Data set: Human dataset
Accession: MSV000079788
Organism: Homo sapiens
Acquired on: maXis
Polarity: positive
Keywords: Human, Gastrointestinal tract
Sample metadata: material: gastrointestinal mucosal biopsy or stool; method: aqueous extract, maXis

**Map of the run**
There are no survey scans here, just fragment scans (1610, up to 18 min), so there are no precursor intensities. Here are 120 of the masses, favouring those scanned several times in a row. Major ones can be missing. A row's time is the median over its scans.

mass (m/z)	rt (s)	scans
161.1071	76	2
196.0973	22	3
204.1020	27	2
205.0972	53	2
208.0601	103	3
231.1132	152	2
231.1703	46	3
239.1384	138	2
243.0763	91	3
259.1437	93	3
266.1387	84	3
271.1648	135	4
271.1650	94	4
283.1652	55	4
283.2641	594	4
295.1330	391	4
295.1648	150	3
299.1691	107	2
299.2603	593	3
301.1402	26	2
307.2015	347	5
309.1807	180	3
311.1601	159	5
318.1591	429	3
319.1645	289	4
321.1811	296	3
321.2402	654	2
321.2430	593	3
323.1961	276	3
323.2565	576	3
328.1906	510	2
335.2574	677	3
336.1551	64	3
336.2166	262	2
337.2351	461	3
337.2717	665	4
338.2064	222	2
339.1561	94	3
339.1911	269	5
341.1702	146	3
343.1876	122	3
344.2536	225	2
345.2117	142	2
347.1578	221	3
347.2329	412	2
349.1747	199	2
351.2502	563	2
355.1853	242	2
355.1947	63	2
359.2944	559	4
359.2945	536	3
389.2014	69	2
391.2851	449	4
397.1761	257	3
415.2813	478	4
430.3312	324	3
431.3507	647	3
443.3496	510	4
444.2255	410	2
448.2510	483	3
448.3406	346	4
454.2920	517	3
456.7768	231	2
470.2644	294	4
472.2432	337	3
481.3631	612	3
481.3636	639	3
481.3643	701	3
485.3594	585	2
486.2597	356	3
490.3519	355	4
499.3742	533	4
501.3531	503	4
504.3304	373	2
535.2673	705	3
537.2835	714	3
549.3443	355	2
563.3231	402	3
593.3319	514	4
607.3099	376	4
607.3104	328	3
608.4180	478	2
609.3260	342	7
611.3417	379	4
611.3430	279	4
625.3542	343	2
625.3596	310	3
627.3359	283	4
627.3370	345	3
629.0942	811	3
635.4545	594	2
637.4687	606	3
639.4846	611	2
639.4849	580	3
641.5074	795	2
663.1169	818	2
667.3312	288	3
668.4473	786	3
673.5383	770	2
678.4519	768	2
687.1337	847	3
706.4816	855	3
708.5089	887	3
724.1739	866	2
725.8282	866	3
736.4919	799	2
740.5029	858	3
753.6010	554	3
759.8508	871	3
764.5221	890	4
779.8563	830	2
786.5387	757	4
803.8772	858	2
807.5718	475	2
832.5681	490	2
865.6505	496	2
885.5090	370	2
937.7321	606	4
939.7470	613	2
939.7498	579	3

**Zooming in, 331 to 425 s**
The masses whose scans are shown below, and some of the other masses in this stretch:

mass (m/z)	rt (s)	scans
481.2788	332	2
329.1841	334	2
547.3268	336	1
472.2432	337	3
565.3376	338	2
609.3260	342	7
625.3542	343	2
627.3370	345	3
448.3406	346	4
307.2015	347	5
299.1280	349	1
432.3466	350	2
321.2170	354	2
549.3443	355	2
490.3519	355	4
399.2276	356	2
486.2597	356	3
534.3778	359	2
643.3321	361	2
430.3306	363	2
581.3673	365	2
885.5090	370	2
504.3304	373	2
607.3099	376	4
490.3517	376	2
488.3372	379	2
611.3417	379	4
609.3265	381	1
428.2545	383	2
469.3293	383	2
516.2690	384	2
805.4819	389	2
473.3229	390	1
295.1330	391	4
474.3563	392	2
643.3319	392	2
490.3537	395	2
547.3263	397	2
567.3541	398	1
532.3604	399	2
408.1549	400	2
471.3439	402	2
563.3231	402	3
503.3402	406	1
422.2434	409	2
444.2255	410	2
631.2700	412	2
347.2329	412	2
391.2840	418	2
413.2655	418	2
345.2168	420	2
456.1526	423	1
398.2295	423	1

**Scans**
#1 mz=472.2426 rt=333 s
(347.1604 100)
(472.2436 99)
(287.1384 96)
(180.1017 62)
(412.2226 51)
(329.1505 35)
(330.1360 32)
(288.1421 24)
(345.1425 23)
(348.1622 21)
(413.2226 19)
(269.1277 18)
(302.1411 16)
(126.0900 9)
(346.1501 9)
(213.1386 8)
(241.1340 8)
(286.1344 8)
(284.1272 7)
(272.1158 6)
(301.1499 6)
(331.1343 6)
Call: Likely formula C25H33N3O6 ([M+H]+, ion C25H34N3O6+). Estimated probability 0.90. Class: Tetrapyrroles and derivatives.
Peaks:
  472.2436 precursor
  412.2226 C23H30N3O4+ (C2H4O2 lost)
  347.1604 C18H23N2O5+ (C7H11NO lost)
  345.1425 C18H21N2O5+ (C7H13NO lost)
  331.1343 C22H19O3+
  329.1505 C18H21N2O4+ (C7H13NO2 lost)
  287.1384 C16H19N2O3+ (C9H15NO3 lost)
  284.1272 C17H18NO3+ (C8H16N2O3 lost)
  269.1277 C16H17N2O2+
  241.1340 C15H17N2O+
  213.1386 C14H17N2+
  180.1017 C10H14NO2+

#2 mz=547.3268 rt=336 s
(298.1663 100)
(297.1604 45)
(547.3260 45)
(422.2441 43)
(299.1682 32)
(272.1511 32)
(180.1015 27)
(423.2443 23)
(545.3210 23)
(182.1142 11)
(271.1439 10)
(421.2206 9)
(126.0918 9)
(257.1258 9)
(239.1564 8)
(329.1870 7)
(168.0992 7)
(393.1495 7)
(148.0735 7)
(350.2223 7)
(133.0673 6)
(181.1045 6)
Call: Small ions: 126.0918 C7H12NO+. Formula candidates: C32H43N4O4+, score 0.14. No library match.

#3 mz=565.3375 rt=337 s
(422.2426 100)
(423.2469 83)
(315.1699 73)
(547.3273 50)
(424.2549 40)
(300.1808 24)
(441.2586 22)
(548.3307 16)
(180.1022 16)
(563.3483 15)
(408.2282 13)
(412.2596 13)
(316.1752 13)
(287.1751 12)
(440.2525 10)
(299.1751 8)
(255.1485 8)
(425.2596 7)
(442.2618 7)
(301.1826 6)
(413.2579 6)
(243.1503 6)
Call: Precursor loses H2O to 547.3273. No formula scored well. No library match.

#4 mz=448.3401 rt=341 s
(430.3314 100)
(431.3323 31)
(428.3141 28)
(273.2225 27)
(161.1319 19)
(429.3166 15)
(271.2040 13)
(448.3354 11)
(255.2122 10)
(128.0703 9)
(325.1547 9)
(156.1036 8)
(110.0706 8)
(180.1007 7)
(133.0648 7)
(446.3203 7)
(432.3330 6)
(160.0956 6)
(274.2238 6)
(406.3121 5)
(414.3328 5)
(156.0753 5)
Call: Composition C27H46NO4+; not identified further. Estimated probability 1.00.
Peaks:
  430.3314 C27H44NO3+ (H2O lost)
  273.2225 C19H29O+ (C8H17NO3 lost)
  271.2040 C19H27O+ (C8H19NO3 lost)
  255.2122 C19H27+ (C8H19NO4 lost)
  180.1007 C10H14NO2+
  161.1319 C12H17+
  133.0648 C9H9O+
  128.0703 C6H10NO2+

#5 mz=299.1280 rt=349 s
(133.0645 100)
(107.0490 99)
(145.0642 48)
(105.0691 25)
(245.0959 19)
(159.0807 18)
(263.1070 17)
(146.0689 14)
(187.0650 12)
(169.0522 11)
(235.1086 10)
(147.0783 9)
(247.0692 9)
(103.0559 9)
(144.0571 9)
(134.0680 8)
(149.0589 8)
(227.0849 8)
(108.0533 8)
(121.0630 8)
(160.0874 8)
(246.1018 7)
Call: [M+H]+ of C18H18O4. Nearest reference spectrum Enterolactone, c1ccc(CC2C(=O)OCC2Cc2cccc(O)c2)cc1O; the fit is partial, so an isomer is as likely.
Peaks:
  263.1070 C18H15O2+ (2 H2O lost)
  245.0959 C18H13O+ (3 H2O lost)
  159.0807 C11H11O+ (C7H8O3 lost)
  149.0589 C9H9O2+ (C9H10O2 lost)
  145.0642 C10H9O+ (C8H10O3 lost)
  133.0645 C9H9O+ (C9H10O3 lost)
  107.0490 C7H7O+ (C11H12O3 lost)
  105.0691 C8H9+ (C10H10O4 lost)

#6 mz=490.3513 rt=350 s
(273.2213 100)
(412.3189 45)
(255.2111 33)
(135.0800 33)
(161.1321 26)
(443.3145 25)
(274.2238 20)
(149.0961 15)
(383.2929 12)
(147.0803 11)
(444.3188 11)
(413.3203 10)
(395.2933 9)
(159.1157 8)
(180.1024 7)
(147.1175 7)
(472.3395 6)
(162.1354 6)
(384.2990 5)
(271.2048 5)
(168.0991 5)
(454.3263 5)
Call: Likely formula C29H47NO5 ([M+H]+, ion C29H48NO5+). Estimated probability 0.94. Class: Steroids and steroid derivatives.
Peaks:
  472.3395 C29H46NO4+ (H2O lost)
  443.3145 C28H43O4+ (CH5NO lost)
  412.3189 C27H42NO2+ (C2H6O3 lost)
  395.2933 C27H39O2+
  383.2929 C26H39O2+ (C3H9NO3 lost)
  273.2213 C19H29O+
  271.2048 C19H27O+
  255.2111 C19H27+
  180.1024 C10H14NO2+
  161.1321 C12H17+
  149.0961 C10H13O+
  147.1175 C11H15+
  147.0803 C10H11O+
  135.0800 C9H11O+
Ranked candidates for C29H47NO5 [M+H]+:
  0.10 CC(=O)OC1CC(CO)CNC12OC1CC3C4CCC5CC(O)CCC5(C)C4CCC3(C)C1C2C (in silico)
  0.90 none of these

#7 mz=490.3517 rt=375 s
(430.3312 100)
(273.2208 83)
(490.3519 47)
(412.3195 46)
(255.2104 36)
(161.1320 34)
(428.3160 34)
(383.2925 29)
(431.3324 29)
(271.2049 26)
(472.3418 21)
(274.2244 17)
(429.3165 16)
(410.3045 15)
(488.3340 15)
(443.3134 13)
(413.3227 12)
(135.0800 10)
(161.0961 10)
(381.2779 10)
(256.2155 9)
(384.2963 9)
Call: Likely formula C29H47NO5 ([M+H]+, ion C29H48NO5+). Estimated probability 0.93.
Peaks:
  490.3519 precursor
  472.3418 C29H46NO4+ (H2O lost)
  443.3134 C28H43O4+ (CH5NO lost)
  430.3312 C27H44NO3+ (C2H4O2 lost)
  428.3160 C27H42NO3+ (C2H6O2 lost)
  412.3195 C27H42NO2+ (C2H6O3 lost)
  410.3045 C27H40NO2+
  383.2925 C26H39O2+ (C3H9NO3 lost)
  381.2779 C26H37O2+
  273.2208 C19H29O+
  271.2049 C19H27O+
  255.2104 C19H27+
  161.1320 C12H17+
  161.0961 C11H13O+
  135.0800 C9H11O+

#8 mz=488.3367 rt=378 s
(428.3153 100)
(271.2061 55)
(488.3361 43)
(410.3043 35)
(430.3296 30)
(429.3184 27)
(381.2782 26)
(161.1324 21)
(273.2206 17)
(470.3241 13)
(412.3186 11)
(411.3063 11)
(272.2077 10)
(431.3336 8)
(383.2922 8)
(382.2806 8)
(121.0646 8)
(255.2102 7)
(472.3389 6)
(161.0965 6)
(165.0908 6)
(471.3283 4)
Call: Composition C29H46NO5+; not identified further. Estimated probability 1.00.
Peaks:
  488.3361 precursor
  470.3241 C29H44NO4+ (H2O lost)
  430.3296 C27H44NO3+ (C2H2O2 lost)
  428.3153 C27H42NO3+ (C2H4O2 lost)
  410.3043 C27H40NO2+ (C2H6O3 lost)
  383.2922 C26H39O2+ (C3H7NO3 lost)
  381.2782 C26H37O2+ (C3H9NO3 lost)
  273.2206 C19H29O+
  271.2061 C19H27O+
  255.2102 C19H27+
  165.0908 C10H13O2+
  161.1324 C12H17+
  161.0965 C11H13O+
  121.0646 C8H9O+

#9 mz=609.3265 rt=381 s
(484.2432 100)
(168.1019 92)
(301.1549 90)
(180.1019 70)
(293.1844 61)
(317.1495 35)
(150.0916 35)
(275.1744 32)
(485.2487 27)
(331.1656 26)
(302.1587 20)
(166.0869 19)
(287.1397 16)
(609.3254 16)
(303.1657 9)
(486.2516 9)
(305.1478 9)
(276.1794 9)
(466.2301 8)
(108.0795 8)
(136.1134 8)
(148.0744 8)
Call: Likely formula C33H44N4O7 ([M+H]+, ion C33H45N4O7+). Estimated probability 0.91.
Peaks:
  609.3254 precursor
  484.2432 C26H34N3O6+ (C7H11NO lost)
  331.1656 C18H23N2O4+
  317.1495 C17H21N2O4+
  305.1478 C16H21N2O4+
  303.1657 C12H23N4O5+
  301.1549 C17H21N2O3+
  293.1844 C16H25N2O3+
  287.1397 C16H19N2O3+
  275.1744 C16H23N2O2+
  180.1019 C10H14NO2+
  168.1019 C9H14NO2+
  166.0869 C9H12NO2+
  150.0916 C9H12NO+
Ranked candidates for C33H44N4O7 [M+H]+:
  0.13 CCC1=C(C)C(Cc2[nH]c(Cc3[nH]c(CC4NC(=O)C(C)=C4CCO)c(C)c3CCC(=O)O)c(CCC(=O)O)c2C)NC1=O
  0.87 none of these

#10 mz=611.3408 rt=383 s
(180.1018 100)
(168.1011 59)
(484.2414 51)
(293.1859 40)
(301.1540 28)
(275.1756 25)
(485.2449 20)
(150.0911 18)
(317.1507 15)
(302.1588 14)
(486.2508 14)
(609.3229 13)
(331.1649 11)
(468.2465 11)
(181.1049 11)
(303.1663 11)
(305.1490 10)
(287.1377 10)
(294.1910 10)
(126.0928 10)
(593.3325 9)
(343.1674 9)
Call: Likely formula C33H46N4O7 ([M+H]+, ion C33H47N4O7+). Estimated probability 0.92.
Peaks:
  593.3325 C33H45N4O6+ (H2O lost)
  484.2414 C26H34N3O6+ (C7H13NO lost)
  468.2465 C26H34N3O5+ (C7H13NO2 lost)
  331.1649 C18H23N2O4+
  317.1507 C17H21N2O4+
  305.1490 C16H21N2O4+
  303.1663 C12H23N4O5+
  301.1540 C17H21N2O3+
  293.1859 C16H25N2O3+
  287.1377 C16H19N2O3+
  275.1756 C16H23N2O2+
  180.1018 C10H14NO2+
  168.1011 C9H14NO2+
  150.0911 C9H12NO+

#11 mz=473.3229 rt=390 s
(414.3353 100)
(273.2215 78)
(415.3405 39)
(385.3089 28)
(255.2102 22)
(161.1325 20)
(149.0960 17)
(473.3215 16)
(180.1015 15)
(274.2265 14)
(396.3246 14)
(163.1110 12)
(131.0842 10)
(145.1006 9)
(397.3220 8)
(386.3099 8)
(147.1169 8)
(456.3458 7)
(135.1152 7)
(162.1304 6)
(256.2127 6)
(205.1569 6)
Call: Small ions: 161.1325 C12H17+, 147.1169 C11H15+, 145.1006 C11H13+. No formula scored well. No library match.

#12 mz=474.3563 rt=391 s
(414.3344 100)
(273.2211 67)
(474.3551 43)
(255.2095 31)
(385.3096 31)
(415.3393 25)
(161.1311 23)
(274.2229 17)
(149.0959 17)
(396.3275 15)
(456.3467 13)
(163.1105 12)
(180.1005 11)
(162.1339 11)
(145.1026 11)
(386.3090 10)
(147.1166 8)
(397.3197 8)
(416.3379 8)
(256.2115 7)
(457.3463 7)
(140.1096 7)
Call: Composition C29H48NO4+; not identified further. Estimated probability 0.99. Class: Steroids and steroid derivatives.
Peaks:
  474.3551 precursor
  456.3467 C29H46NO3+ (H2O lost)
  414.3344 C27H44NO2+ (C2H4O2 lost)
  396.3275 C27H42NO+ (C2H6O3 lost)
  385.3096 C26H41O2+ (C3H7NO2 lost)
  273.2211 C19H29O+
  255.2095 C19H27+
  149.0959 C10H13O+
  147.1166 C11H15+

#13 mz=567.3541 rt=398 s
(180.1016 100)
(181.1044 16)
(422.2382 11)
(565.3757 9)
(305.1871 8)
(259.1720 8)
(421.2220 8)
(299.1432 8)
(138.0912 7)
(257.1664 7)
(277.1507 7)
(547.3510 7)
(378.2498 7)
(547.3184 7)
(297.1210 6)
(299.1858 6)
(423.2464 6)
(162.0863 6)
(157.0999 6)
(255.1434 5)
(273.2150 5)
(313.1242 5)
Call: Ion formula probably C32H47N4O5+. Estimated probability 0.80.
Peaks:
  421.2220 C24H29N4O3+ (C8H18O2 lost)
  305.1871 C17H25N2O3+
  299.1432 C22H19O+
  297.1210 C12H17N4O5+
  277.1507 C10H21N4O5+
  255.1434 C11H19N4O3+
  180.1016 C10H14NO2+
  162.0863 C5H12N3O3+
  138.0912 C8H12NO+
Ranked candidates for C32H46N4O5 [M+H]+:
  0.14 COC(=O)C(Cc1ccccc1)NC(=O)C(CC(C)C)NC(=O)C(Cc1ccccc1)NC(=O)CCCCCCN
  0.86 none of these

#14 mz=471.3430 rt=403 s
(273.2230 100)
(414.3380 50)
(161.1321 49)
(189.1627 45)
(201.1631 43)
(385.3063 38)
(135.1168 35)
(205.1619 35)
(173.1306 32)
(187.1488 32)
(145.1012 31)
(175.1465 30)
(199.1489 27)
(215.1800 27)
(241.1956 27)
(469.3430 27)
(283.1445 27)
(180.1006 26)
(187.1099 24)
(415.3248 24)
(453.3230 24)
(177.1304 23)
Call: Small ions: 161.1321 C12H17+, 145.1012 C11H13+, 135.1168 C10H15+. No formula scored well. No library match.

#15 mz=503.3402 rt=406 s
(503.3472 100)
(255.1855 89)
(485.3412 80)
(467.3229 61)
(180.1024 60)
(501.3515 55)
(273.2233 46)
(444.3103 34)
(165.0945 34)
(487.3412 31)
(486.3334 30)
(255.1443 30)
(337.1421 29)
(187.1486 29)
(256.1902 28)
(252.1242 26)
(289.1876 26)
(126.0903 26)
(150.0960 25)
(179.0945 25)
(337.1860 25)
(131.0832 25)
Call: No formula scored well. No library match.

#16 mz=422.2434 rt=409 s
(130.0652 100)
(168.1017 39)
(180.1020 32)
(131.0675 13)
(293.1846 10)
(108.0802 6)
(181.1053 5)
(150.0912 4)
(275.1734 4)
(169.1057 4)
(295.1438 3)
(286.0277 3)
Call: Likely formula C25H31N3O3 ([M+H]+, ion C25H32N3O3+). Estimated probability 0.90.
Peaks:
  293.1846 C16H25N2O3+ (C9H7N lost)
  180.1020 C10H14NO2+
  168.1017 C9H14NO2+
  150.0912 C9H12NO+
  130.0652 C9H8N+
  108.0802 C7H10N+

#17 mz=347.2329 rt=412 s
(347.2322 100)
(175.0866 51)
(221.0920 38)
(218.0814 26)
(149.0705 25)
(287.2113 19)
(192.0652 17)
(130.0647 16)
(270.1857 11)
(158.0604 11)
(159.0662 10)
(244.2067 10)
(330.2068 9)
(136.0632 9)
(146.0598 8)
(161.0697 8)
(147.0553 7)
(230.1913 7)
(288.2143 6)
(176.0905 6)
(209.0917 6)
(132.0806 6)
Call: Likely formula C20H30N2O3 ([M+H]+, ion C20H31N2O3+). Estimated probability 0.88.
Peaks:
  347.2322 precursor
  330.2068 C20H28NO3+ (NH3 lost)
  287.2113 C18H27N2O+ (C2H4O2 lost)
  270.1857 C18H24NO+ (C2H7NO2 lost)
  244.2067 C17H26N+ (C3H5NO3 lost)
  230.1913 C16H24N+ (C4H7NO3 lost)
  221.0920 C11H13N2O3+ (C9H18 lost)
  218.0814 C12H12NO3+ (C8H19N lost)
  209.0917 C10H13N2O3+ (C10H18 lost)
  192.0652 C10H10NO3+ (C10H21N lost)
  175.0866 C10H11N2O+ (C10H20O2 lost)
  158.0604 C10H8NO+ (C10H23NO2 lost)
  149.0705 C8H9N2O+ (C12H22O2 lost)
  147.0553 C8H7N2O+
  146.0598 C9H8NO+
  136.0632 C7H8N2O+•
  132.0806 C9H10N+
  130.0647 C9H8N+

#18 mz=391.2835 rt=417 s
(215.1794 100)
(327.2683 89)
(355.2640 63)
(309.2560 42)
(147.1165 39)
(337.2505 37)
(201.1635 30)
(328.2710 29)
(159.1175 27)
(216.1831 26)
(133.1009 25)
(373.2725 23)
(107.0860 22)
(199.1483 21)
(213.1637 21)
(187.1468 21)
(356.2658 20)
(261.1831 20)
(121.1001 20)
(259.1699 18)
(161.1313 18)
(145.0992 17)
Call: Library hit: 12-Ketolithocholic acid; C24H38O4; [M+H]+; CC(CCC(=O)O)C1CCC2C3CCC4CC(O)CCC4(C)C3CC(=O)C12C.
Peaks:
  373.2725 C24H37O3+ (H2O lost)
  355.2640 C24H35O2+ (2 H2O lost)
  337.2505 C24H33O+ (3 H2O lost)
  327.2683 C23H35O+ (CH2O2 + H2O lost)
  309.2560 C23H33+
  259.1699 C17H23O2+ (C7H16O2 lost)
  215.1794 C16H23+ (C8H16O4 lost)
  213.1637 C16H21+ (C8H18O4 lost)
  201.1635 C15H21+ (C9H18O4 lost)
  199.1483 C15H19+ (C9H20O4 lost)
  159.1175 C12H15+
  147.1165 C11H15+
  133.1009 C10H13+
  107.0860 C8H11+

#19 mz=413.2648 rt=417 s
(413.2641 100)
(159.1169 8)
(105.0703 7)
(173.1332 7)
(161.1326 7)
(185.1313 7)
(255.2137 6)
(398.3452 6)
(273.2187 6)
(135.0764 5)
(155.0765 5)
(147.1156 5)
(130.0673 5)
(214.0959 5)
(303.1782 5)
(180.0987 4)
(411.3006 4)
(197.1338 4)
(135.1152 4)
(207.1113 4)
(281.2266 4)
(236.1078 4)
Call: Appears at about the same time as scan 18, and together they fit one molecule, C24H38O4, as [M+H]+ there and [M+Na]+ here. The ion is then C24H38NaO4+.

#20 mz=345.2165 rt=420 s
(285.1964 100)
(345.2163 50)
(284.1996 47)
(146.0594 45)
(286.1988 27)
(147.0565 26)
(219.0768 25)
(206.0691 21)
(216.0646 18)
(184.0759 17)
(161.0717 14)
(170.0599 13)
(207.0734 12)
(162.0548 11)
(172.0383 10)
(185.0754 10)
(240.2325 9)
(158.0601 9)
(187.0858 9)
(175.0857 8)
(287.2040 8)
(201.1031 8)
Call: Likely formula C20H28N2O3 ([M+H]+, ion C20H29N2O3+). Estimated probability 0.84.
Peaks:
  345.2163 precursor
  285.1964 C18H25N2O+ (C2H4O2 lost)
  284.1996 C19H26NO+ (CH3NO2 lost)
  219.0768 C11H11N2O3+ (C9H18 lost)
  216.0646 C12H10NO3+ (C8H19N lost)
  206.0691 C10H10N2O3+•
  201.1031 C12H13N2O+ (C8H16O2 lost)
  187.0858 C11H11N2O+ (C9H18O2 lost)
  184.0759 C12H10NO+ (C8H19NO2 lost)
  175.0857 C10H11N2O+ (C10H18O2 lost)
  172.0383 C10H6NO2+ (C10H23NO lost)
  170.0599 C11H8NO+ (C9H21NO2 lost)
  162.0548 C9H8NO2+ (C11H21NO lost)
  161.0717 C9H9N2O+ (C11H20O2 lost)
  158.0601 C10H8NO+ (C10H21NO2 lost)
  146.0594 C9H8NO+ (C11H21NO2 lost)

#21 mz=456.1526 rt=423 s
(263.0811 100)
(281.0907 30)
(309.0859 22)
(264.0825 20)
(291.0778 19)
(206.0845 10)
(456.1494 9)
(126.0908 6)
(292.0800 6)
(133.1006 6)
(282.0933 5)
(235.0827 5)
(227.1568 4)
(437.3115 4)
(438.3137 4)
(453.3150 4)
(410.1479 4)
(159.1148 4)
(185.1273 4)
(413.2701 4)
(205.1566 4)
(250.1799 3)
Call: Likely formula C26H21N3O5 ([M+H]+, ion C26H22N3O5+). Estimated probability 0.87.
Peaks:
  309.0859 C17H13N2O4+ (C9H9NO lost)
  291.0778 C17H11N2O3+ (C9H11NO2 lost)
  281.0907 C16H13N2O3+ (C10H9NO2 lost)
  263.0811 C16H11N2O2+ (C10H11NO3 lost)
  133.1006 C10H13+
  126.0908 C7H12NO+
Ranked candidates for C26H21N3O5 [M+H]+:
  0.21 O=C(NC(Cc1ccccc1)C(=O)O)c1cc2c([nH]c3ccccc32)c(-c2ccc(CO)o2)n1 (in silico)
  0.79 none of these

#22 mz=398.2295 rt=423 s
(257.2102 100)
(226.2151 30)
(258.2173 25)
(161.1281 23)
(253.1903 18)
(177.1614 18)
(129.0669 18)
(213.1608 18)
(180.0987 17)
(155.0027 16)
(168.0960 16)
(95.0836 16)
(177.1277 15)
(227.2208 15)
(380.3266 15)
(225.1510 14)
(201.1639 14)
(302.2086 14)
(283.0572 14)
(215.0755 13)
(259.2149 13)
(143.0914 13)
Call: Level 3: LPE 12:0 | C17H36NO7P | [M+H]+.
Peaks:
  257.2102 C15H29O3+ (C2H8NO4P lost)
  226.2151 C14H28NO+ (C3H9O6P lost)
  201.1639 C15H21+
  177.1277 C12H17O+

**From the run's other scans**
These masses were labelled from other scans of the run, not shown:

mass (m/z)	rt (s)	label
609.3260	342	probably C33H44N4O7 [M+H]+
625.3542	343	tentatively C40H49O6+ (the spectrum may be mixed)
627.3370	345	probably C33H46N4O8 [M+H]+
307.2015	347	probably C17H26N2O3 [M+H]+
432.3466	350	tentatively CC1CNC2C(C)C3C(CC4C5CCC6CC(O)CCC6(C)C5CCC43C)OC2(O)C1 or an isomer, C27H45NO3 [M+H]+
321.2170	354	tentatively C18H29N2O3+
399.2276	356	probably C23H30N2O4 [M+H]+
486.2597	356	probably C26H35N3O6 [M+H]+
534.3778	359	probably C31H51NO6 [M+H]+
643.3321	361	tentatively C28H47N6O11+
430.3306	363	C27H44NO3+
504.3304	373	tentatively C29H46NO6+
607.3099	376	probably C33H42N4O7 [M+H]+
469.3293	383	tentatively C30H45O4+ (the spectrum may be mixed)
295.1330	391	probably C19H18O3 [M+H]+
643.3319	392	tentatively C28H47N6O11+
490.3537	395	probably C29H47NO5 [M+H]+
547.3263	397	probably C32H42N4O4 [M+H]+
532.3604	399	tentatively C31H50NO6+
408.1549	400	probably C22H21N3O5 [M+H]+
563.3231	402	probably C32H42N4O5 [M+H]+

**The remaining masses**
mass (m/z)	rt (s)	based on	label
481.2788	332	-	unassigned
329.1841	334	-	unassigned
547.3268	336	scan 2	unassigned
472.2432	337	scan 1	probably C25H33N3O6 [M+H]+
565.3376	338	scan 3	unassigned
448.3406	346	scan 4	C27H46NO4+
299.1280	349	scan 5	tentatively Enterolactone or an isomer, C18H18O4 [M+H]+
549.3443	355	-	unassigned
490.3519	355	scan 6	probably C29H47NO5 [M+H]+
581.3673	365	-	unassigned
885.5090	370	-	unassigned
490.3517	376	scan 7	probably C29H47NO5 [M+H]+
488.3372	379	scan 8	C29H46NO5+
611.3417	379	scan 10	probably C33H46N4O7 [M+H]+
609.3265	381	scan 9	probably C33H44N4O7 [M+H]+
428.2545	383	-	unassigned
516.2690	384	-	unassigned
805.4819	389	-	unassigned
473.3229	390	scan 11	unassigned
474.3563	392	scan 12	C29H48NO4+
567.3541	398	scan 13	tentatively C32H47N4O5+
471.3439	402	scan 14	unassigned
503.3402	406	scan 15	unassigned
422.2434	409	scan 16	probably C25H31N3O3 [M+H]+
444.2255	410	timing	probably [M+Na]+ of the molecule that gives 422.2434 (C25H31N3O3)
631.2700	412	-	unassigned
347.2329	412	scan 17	probably C20H30N2O3 [M+H]+
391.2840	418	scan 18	putatively 12-Ketolithocholic acid, C24H38O4 [M+H]+
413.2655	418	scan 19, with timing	probably [M+Na]+ of the molecule that gives 391.2840 (putatively 12-Ketolithocholic acid)
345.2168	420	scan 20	probably C20H28N2O3 [M+H]+
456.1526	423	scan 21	probably C26H21N3O5 [M+H]+
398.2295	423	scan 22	LPE 12:0, C17H36NO7P [M+H]+

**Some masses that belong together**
- At 409 s, 2 masses probably come from one molecule, C25H31N3O3: 422.2434 [M+H]+ and 444.2255 [M+Na]+.
- At 418 s, 2 masses probably come from one molecule, putatively 12-Ketolithocholic acid (C24H38O4): 391.2840 [M+H]+ and 413.2655 [M+Na]+.